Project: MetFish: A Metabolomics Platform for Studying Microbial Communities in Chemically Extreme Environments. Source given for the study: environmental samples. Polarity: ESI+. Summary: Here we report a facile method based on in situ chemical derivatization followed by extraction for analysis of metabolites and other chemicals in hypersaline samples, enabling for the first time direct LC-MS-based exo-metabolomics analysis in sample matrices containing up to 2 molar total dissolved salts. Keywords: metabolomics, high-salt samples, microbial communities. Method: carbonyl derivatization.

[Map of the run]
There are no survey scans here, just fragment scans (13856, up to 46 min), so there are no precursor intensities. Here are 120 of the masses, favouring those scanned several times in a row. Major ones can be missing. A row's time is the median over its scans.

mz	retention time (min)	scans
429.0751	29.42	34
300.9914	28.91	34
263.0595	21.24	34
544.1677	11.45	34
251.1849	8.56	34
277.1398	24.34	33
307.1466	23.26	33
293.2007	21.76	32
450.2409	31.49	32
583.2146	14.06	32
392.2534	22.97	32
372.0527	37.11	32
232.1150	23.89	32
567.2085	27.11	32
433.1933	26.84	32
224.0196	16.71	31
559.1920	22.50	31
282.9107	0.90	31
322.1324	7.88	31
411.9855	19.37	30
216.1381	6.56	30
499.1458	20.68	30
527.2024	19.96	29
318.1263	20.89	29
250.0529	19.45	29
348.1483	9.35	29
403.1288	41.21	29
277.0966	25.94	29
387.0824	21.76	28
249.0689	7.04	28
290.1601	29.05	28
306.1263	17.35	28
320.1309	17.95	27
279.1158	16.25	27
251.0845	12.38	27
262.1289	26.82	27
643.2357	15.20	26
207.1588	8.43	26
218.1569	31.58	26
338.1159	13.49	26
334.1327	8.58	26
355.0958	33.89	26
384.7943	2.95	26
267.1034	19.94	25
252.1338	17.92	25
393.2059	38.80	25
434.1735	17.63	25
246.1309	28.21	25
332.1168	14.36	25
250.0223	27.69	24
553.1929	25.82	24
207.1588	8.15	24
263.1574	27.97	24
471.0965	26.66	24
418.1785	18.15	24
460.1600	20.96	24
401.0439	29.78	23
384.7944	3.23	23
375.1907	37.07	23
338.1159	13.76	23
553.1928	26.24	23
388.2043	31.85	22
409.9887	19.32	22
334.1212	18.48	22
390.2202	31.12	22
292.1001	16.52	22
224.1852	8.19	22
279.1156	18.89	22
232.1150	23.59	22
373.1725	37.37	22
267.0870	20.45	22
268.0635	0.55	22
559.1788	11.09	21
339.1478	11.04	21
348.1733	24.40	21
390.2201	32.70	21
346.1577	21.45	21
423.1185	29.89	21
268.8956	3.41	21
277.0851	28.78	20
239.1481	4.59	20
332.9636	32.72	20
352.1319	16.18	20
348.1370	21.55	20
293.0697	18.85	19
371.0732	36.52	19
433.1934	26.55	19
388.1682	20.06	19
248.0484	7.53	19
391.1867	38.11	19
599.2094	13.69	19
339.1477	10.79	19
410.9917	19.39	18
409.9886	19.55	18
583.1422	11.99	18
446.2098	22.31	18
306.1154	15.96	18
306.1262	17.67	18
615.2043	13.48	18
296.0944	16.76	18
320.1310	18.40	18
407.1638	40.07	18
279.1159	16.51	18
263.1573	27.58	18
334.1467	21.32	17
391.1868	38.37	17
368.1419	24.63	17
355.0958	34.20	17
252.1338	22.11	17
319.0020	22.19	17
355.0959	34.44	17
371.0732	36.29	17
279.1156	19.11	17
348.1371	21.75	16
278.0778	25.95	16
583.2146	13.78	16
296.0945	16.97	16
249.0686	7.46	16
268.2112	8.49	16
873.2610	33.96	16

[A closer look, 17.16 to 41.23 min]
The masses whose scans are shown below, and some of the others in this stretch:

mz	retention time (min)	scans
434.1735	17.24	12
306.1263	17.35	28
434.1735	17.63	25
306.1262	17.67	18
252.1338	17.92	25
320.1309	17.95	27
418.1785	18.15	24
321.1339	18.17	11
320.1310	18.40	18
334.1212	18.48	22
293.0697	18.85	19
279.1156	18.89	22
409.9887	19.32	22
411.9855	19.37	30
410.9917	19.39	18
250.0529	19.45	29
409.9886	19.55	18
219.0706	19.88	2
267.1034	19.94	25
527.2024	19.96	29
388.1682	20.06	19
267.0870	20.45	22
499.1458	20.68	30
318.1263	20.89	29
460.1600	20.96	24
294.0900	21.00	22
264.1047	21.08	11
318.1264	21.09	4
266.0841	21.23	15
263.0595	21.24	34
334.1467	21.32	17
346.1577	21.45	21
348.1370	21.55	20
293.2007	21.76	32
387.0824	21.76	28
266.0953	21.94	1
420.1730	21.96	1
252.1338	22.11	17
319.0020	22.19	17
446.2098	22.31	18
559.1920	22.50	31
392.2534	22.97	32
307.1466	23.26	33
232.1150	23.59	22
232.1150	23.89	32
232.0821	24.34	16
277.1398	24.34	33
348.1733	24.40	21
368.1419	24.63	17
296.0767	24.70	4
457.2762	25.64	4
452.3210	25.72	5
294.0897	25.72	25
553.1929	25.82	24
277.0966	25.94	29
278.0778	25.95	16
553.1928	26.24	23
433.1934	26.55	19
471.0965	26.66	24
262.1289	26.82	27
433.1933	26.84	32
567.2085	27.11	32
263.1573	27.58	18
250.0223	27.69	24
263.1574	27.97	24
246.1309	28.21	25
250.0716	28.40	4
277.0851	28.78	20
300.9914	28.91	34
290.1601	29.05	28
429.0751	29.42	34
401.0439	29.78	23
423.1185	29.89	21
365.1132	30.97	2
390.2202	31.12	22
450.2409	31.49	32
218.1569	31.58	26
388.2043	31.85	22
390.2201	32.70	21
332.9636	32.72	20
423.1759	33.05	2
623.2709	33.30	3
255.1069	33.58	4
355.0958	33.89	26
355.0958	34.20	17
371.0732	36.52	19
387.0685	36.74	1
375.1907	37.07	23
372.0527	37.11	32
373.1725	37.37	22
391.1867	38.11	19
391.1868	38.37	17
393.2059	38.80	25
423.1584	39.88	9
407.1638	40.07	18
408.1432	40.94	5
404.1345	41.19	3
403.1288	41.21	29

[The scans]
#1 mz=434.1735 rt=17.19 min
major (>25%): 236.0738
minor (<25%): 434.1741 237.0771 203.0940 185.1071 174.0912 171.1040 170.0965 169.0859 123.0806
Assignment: Ion C21H28N3O5S+, likely [M+H]+ of C21H27N3O5S; structure open.
Peak formulas, by exact mass: 434.1741: C21H28N3O5S+ (precursor); 203.0940: C9H15O5+; 185.1071: C12H13N2+; 169.0859: C9H13O3+; 123.0806: C8H11O+

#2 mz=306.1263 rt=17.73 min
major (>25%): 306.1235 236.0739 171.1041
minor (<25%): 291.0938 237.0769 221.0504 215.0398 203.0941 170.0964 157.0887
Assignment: Ranked ion formulas (unconfirmed): C15H20N3O2S+, score 0.65. Top candidate: [M+H]+ of C15H19N3O2S.

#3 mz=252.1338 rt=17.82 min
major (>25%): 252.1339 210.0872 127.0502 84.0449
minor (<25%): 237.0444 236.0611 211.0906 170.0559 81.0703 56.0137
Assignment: Ion C12H18N3O3+, likely [M+H]+ of C12H17N3O3; structure open.
Structure candidates for C12H17N3O3 [M+H]+, most likely first: 1,3-bis(prop-2-enyl)-5-propyl-1,3,5-triazinane-2,4,6-trione, C=CCn1c(=O)n(CC=C)c(=O)n(CCC)c1=O (0.13); C=CCn1c(=O)n(CC=C)c(=O)n(C(C)C)c1=O (0.09); 2,4-bis(prop-2-enoxy)-6-propoxy-1,3,5-triazine, C=CCOc1nc(OCC=C)nc(OCCC)n1 (0.05); none of these (0.73)
Peak formulas, by exact mass: 252.1339: C12H18N3O3+ (precursor); 210.0872: C9H12N3O3+ (loss of C3H6); 127.0502: C5H7N2O2+; 84.0449: C4H6NO+

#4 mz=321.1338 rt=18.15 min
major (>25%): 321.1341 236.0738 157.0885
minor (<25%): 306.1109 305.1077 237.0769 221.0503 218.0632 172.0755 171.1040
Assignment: Ion C17H22NO3S+, likely [M+H]+ of C17H21NO3S; structure open. Class: Naphthalenes. What was isolated is the M+1 isotope of that ion.

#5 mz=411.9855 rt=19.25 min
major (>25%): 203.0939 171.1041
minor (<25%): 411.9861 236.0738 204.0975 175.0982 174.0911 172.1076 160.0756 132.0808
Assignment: Tentative composition C14H15Cl3N3O3S+. What was isolated is the M+2 isotope of that ion.

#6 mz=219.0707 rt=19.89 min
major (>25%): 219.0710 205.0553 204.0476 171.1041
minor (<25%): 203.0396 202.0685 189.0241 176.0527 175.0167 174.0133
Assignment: Ion C10H11N4S+, likely [M+H]+ of C10H10N4S; structure open.
Peak formulas, by exact mass: 219.0710: C10H11N4S+ (precursor); 205.0553: C9H9N4S+ (loss of CH2); 189.0241: C8H5N4S+ (loss of C2H6)

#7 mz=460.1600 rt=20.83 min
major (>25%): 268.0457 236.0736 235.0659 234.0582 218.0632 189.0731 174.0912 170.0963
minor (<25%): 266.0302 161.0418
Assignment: Tentative composition C24H30NO4S2+.
Peak formulas, by exact mass: 189.0731: C12H13S+; 161.0418: C10H9S+

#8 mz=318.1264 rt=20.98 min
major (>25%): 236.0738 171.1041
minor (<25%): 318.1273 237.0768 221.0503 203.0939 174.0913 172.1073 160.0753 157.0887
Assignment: Ranked ion formulas (unconfirmed): C16H17FN3O3+, score 0.16.

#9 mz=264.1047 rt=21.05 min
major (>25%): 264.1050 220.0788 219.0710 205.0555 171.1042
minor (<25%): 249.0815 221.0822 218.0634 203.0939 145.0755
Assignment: Ion C14H18NO2S+, likely [M+H]+ of C14H17NO2S; structure open. Class: Naphthalenes.
Peak formulas, by exact mass: 264.1050: C14H18NO2S+ (precursor); 220.0788: C12H14NOS+ (loss of C2H4O); 218.0634: C12H12NOS+ (loss of C2H6O)

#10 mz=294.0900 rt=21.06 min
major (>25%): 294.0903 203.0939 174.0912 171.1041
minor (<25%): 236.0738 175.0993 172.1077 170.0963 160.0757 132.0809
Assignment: Ion C13H16N3O3S+, likely [M+H]+ of C13H15N3O3S; structure open.
Structure candidates for C13H15N3O3S [M+H]+, most likely first: CN(C)c1cccc2c(S(=O)(=O)NNC=O)cccc12 (in silico) (0.13); none of these (0.87)
Peak formulas, by exact mass: 294.0903: C13H16N3O3S+ (precursor); 160.0757: C10H10NO+; 132.0809: C9H10N+

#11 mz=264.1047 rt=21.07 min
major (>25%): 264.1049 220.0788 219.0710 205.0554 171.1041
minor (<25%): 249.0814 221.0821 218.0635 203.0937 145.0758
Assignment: Ion C14H18NO2S+, likely [M+H]+ of C14H17NO2S; structure open.
Peak formulas, by exact mass: 264.1049: C14H18NO2S+ (precursor); 220.0788: C12H14NOS+ (loss of C2H4O); 218.0635: C12H12NOS+ (loss of C2H6O)

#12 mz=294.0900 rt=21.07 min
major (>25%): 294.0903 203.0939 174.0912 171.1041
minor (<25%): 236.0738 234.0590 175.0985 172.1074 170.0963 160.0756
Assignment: Ion C13H16N3O3S+, likely [M+H]+ of C13H15N3O3S; structure open.
Structure candidates for C13H15N3O3S [M+H]+, most likely first: CN(C)c1cccc2c(S(=O)(=O)NNC=O)cccc12 (in silico) (0.13); none of these (0.87)
Peak formulas, by exact mass: 294.0903: C13H16N3O3S+ (precursor); 234.0590: C12H12NO2S+ (loss of CH4N2O); 160.0756: C10H10NO+

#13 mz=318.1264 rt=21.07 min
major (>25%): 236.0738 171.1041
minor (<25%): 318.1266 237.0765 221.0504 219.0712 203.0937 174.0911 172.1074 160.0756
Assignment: Ion C16H20N3O2S+; neutral C16H19N3O2S, RDBE 9; structure open.

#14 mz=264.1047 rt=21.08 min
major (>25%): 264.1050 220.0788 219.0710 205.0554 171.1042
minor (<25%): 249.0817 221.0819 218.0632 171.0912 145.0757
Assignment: Ion C14H18NO2S+, likely [M+H]+ of C14H17NO2S; structure open.
Peak formulas, by exact mass: 264.1050: C14H18NO2S+ (precursor); 220.0788: C12H14NOS+ (loss of C2H4O); 218.0632: C12H12NOS+ (loss of C2H6O)

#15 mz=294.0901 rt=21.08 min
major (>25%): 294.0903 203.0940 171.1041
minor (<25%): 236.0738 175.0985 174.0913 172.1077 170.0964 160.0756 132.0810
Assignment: Ion C13H16N3O3S+, likely [M+H]+ of C13H15N3O3S; structure open.
Structure candidates for C13H15N3O3S [M+H]+, most likely first: CN(C)c1cccc2c(S(=O)(=O)NNC=O)cccc12 (in silico) (0.13); none of these (0.87)
Peak formulas, by exact mass: 294.0903: C13H16N3O3S+ (precursor); 160.0756: C10H10NO+; 132.0810: C9H10N+

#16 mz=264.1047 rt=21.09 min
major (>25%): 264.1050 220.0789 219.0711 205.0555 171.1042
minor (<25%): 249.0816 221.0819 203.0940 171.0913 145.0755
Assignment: Ion C14H18NO2S+, likely [M+H]+ of C14H17NO2S; structure open.
Peak formulas, by exact mass: 264.1050: C14H18NO2S+ (precursor); 220.0789: C12H14NOS+ (loss of C2H4O)

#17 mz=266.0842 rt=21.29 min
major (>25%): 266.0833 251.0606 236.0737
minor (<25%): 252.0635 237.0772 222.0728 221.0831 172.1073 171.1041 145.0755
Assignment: Tentatively [5-(dimethylamino)naphthalen-1-yl]sulfonylmethanol, CN(C)c1cccc2c(S(=O)(=O)CO)cccc12 or a related isomer (C13H15NO3S, [M+H]+). Class: Naphthalenes.
Structure candidates for C13H15NO3S [M+H]+, most likely first: [5-(dimethylamino)naphthalen-1-yl]sulfonylmethanol, CN(C)c1cccc2c(S(=O)(=O)CO)cccc12 (0.27); none of these (0.73)

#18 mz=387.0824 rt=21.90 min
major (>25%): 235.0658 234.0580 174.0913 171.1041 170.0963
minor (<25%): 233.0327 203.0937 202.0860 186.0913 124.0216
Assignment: Ranked ion formulas (unconfirmed): C19H19N2O3S2+, score 0.26.

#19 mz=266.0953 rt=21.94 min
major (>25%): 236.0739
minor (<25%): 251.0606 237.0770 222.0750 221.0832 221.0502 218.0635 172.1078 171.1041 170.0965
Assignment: Reads as metal adduct ion.

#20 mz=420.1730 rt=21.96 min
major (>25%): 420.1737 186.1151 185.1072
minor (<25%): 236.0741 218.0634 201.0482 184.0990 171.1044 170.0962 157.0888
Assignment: Tentative composition C24H26N3O2S+.
Peak formulas, by exact mass: 420.1737: C24H26N3O2S+ (precursor); 218.0634: C12H12NOS+; 201.0482: C11H9N2S+; 185.1072: C12H13N2+

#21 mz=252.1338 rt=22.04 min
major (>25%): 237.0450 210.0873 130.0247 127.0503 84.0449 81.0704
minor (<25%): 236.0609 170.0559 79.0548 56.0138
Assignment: Ion C12H18N3O3+, likely [M+H]+ of C12H17N3O3; structure open.
Structure candidates for C12H17N3O3 [M+H]+, most likely first: 1,3-bis(prop-2-enyl)-5-propyl-1,3,5-triazinane-2,4,6-trione, C=CCn1c(=O)n(CC=C)c(=O)n(CCC)c1=O (0.13); C=CCn1c(=O)n(CC=C)c(=O)n(C(C)C)c1=O (0.09); 2,4-bis(prop-2-enoxy)-6-propoxy-1,3,5-triazine, C=CCOc1nc(OCC=C)nc(OCCC)n1 (0.05); none of these (0.73)
Peak formulas, by exact mass: 210.0873: C9H12N3O3+ (loss of C3H6); 170.0559: C6H8N3O3+ (loss of C6H10); 130.0247: C3H4N3O3+; 127.0503: C5H7N2O2+; 84.0449: C4H6NO+; 81.0704: C6H9+; 79.0548: C6H7+; 56.0138: C2H2NO+

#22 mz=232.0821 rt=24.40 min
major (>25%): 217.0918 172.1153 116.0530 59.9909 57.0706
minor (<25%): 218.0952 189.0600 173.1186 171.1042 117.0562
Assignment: Fragments with one fitting formula: 57.0706 C4H9+. Ranked ion formulas (unconfirmed): C10H18NOS2+, score 0.45.

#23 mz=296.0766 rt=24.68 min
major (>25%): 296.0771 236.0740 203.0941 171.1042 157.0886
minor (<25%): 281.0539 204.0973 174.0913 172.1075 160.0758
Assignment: Ranked ion formulas (unconfirmed): C14H18NO2S2+, score 0.35.

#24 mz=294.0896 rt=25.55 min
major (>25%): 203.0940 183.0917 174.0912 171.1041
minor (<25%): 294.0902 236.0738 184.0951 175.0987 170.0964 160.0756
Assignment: Ion C13H16N3O3S+, likely [M+H]+ of C13H15N3O3S; structure open.
Peak formulas, by exact mass: 294.0902: C13H16N3O3S+ (precursor); 183.0917: C12H11N2+; 160.0756: C10H10NO+

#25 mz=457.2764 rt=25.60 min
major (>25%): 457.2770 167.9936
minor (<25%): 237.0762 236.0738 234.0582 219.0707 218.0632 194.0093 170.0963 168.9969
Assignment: Composition C22H42NaO8+; not identified further. This ion alone may not settle the call.

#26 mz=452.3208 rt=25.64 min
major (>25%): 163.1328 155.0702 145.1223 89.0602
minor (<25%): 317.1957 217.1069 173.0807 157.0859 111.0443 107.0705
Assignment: Bis[2-(2-butoxyethoxy)ethyl] hexandioate, CCCCOCCOCCOC(=O)CCCCC(=O)OCCOCCOCCCC or a close isomer (C22H42O8, [M+NH4]+).
Structure candidates for C22H42O8 [M+NH4]+, most likely first: Bis[2-(2-butoxyethoxy)ethyl] hexandioate, CCCCOCCOCCOC(=O)CCCCC(=O)OCCOCCOCCCC (0.36); bis[2-(2-butoxyethoxy)ethyl] 2-propylpropanedioate, CCCCOCCOCCOC(=O)C(CCC)C(=O)OCCOCCOCCCC (0.03); none of these (0.61)
Peak formulas, by exact mass: 217.1069: C10H17O5+; 173.0807: C8H13O4+; 163.1328: C8H19O3+; 157.0859: C8H13O3+; 155.0702: C8H11O3+; 145.1223: C8H17O2+; 111.0443: C6H7O2+; 107.0705: C4H11O3+; 89.0602: C4H9O2+

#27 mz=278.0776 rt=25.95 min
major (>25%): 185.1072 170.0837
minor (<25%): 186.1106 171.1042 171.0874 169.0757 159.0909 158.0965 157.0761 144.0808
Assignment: Unassigned.

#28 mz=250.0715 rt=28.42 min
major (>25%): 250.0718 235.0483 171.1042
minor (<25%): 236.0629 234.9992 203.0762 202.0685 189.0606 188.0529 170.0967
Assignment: Mass differences fit CH4S to 202.0685. Ranked ion formulas (unconfirmed): C13H16NS2+, score 0.85. Top candidate: [M+H]+ of C13H15NS2. Under C13H16NS2+: fragments: 202.0685 C12H12NS+, 188.0529 C11H10NS+.

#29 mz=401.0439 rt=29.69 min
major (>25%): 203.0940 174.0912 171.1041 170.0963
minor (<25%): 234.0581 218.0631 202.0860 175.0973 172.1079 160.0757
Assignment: Ion C19H17N2O2S3+, likely [M+H]+ of C19H16N2O2S3; structure open.
Peak formulas, by exact mass: 234.0581: C12H12NO2S+; 202.0860: C12H12NO2+; 160.0757: C10H10NO+

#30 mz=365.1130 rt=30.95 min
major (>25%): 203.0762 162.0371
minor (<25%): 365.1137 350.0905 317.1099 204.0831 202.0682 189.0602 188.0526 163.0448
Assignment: Tentative composition C21H21N2S2+.
Peak formulas, by exact mass: 365.1137: C21H21N2S2+ (precursor); 317.1099: C20H17N2S+ (loss of CH4S); 202.0682: C12H12NS+; 188.0526: C11H10NS+; 162.0371: C9H8NS+

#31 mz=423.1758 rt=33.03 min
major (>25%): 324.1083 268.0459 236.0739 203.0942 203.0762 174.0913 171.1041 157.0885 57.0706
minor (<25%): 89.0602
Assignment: Fragments with one fitting formula: 89.0602 C4H9O2+, 57.0706 C4H9+. Often a marker: 89.0602 (polyethylene glycol unit); isomers are possible.

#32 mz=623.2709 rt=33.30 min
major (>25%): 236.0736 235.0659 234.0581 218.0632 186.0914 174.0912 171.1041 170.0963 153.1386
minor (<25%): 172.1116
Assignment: Tentative composition C33H43N4O4S2+.
Peak formulas, by exact mass: 235.0659: C10H11N4OS+; 186.0914: C12H12NO+; 172.1116: C12H14N+; 153.1386: C9H17N2+

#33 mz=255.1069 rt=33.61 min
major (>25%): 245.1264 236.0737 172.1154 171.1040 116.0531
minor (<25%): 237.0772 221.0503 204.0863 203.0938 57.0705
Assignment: Fragments with one fitting formula: 57.0705 C4H9+.

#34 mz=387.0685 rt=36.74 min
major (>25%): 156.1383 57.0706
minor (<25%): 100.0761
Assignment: Tentative composition C19H19N2OS3+. This ion alone may not settle the call.
Peak formulas, by exact mass: 100.0761: C5H10NO+; 57.0706: C4H9+

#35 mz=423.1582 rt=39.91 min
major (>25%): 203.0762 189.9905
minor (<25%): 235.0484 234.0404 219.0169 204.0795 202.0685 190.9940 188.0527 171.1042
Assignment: Ranked ion formulas (unconfirmed): C20H27N2O6S+, score 0.08.

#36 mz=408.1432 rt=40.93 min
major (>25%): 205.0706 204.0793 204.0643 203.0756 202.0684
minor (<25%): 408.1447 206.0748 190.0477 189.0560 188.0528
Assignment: Ranked ion formulas (unconfirmed): C20H26NO6S+, score 0.11.

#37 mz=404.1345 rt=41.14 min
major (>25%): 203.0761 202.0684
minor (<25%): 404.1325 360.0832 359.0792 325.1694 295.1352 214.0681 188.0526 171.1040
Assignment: Ranked ion formulas (unconfirmed): C21H26NO3S2+, score 0.39.

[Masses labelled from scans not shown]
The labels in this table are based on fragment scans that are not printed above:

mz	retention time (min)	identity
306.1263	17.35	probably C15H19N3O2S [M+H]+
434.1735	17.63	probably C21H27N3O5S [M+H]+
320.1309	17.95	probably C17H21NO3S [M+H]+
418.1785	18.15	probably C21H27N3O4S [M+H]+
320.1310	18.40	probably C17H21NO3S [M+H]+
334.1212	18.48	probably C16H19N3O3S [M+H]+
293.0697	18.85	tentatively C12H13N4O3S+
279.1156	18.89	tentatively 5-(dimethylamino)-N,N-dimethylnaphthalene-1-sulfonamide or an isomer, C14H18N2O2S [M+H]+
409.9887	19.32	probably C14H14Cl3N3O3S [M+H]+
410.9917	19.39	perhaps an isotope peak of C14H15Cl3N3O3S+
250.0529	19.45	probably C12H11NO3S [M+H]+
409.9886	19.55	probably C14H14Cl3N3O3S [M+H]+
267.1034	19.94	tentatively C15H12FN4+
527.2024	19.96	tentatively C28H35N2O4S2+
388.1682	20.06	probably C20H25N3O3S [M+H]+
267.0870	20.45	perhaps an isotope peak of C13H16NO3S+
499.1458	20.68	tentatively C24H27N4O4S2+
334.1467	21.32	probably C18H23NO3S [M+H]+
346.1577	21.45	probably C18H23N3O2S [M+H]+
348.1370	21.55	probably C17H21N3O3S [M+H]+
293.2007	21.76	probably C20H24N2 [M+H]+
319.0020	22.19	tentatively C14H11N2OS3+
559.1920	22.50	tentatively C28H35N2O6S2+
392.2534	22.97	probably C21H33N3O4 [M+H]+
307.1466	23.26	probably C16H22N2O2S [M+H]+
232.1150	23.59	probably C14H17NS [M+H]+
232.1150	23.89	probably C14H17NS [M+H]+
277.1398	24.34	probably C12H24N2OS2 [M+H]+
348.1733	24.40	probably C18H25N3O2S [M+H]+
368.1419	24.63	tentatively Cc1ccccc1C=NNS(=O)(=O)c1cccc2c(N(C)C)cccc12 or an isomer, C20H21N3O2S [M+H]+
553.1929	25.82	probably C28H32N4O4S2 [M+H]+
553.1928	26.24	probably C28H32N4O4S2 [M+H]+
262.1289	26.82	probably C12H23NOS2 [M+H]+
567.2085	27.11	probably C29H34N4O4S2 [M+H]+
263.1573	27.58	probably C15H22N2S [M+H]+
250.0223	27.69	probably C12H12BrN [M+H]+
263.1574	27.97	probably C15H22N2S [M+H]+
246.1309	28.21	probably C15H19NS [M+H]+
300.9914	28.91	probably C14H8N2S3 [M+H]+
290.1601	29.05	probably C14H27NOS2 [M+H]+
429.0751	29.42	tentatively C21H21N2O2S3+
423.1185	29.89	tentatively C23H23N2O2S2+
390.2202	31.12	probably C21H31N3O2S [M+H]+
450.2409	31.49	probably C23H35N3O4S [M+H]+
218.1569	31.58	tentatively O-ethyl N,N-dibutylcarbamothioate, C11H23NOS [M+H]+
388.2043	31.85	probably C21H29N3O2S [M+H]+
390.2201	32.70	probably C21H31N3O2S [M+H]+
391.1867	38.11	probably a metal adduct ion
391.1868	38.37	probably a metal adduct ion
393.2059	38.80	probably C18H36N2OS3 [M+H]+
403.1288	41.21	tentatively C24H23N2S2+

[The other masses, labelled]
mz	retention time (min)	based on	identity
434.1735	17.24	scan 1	probably C21H27N3O5S [M+H]+
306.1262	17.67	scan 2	unlabelled
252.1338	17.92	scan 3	probably C12H17N3O3 [M+H]+
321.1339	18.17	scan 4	perhaps an isotope peak of C17H22NO3S+
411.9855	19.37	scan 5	perhaps an isotope peak of C14H15Cl3N3O3S+
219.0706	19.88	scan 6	probably C10H10N4S [M+H]+
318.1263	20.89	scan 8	unlabelled
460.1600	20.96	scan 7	tentatively C24H30NO4S2+
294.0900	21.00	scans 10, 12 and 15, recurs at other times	probably C13H15N3O3S [M+H]+ (perhaps background, or a peak's tail)
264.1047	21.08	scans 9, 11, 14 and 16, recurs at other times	probably C14H17NO2S [M+H]+ (perhaps background, or a peak's tail)
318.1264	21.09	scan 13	C16H20N3O2S+
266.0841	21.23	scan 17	tentatively [5-(dimethylamino)naphthalen-1-yl]sulfonylmethanol or an isomer, C13H15NO3S [M+H]+
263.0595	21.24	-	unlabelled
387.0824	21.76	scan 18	unlabelled
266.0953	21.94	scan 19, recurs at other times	probably a metal adduct ion (perhaps background, or a peak's tail)
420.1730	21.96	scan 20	tentatively C24H26N3O2S+
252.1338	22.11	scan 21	probably C12H17N3O3 [M+H]+
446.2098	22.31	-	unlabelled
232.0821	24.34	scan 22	unlabelled
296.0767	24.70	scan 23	unlabelled
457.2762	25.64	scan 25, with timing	probably [M+Na]+ of the molecule that gives 452.3210 (Bis[2-(2-butoxyethoxy)ethyl] hexandioate or an isomer), usually a lab contaminant
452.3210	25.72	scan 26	Bis[2-(2-butoxyethoxy)ethyl] hexandioate or an isomer, C22H42O8 [M+NH4]+, usually a lab contaminant
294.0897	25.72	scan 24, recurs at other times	probably C13H15N3O3S [M+H]+ (perhaps background, or a peak's tail)
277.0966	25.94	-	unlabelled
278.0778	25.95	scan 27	unlabelled
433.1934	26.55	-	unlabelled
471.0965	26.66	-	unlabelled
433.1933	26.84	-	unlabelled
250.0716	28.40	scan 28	unlabelled
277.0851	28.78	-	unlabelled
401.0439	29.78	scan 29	probably C19H16N2O2S3 [M+H]+
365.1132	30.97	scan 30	tentatively C21H21N2S2+
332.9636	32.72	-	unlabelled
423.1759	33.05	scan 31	unlabelled
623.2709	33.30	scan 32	tentatively C33H43N4O4S2+
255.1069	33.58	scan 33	unlabelled
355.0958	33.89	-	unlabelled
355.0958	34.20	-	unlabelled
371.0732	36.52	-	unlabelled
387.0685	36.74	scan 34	tentatively C19H19N2OS3+
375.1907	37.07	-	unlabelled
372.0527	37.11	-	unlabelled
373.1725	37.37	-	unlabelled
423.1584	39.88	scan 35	unlabelled
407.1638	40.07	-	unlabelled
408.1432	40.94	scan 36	unlabelled
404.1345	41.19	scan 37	unlabelled

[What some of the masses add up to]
- At 25.72 min, 2 masses probably come from one molecule, Bis[2-(2-butoxyethoxy)ethyl] hexandioate or an isomer (C22H42O8), usually a lab contaminant: 452.3210 [M+NH4]+ and 457.2762 [M+Na]+.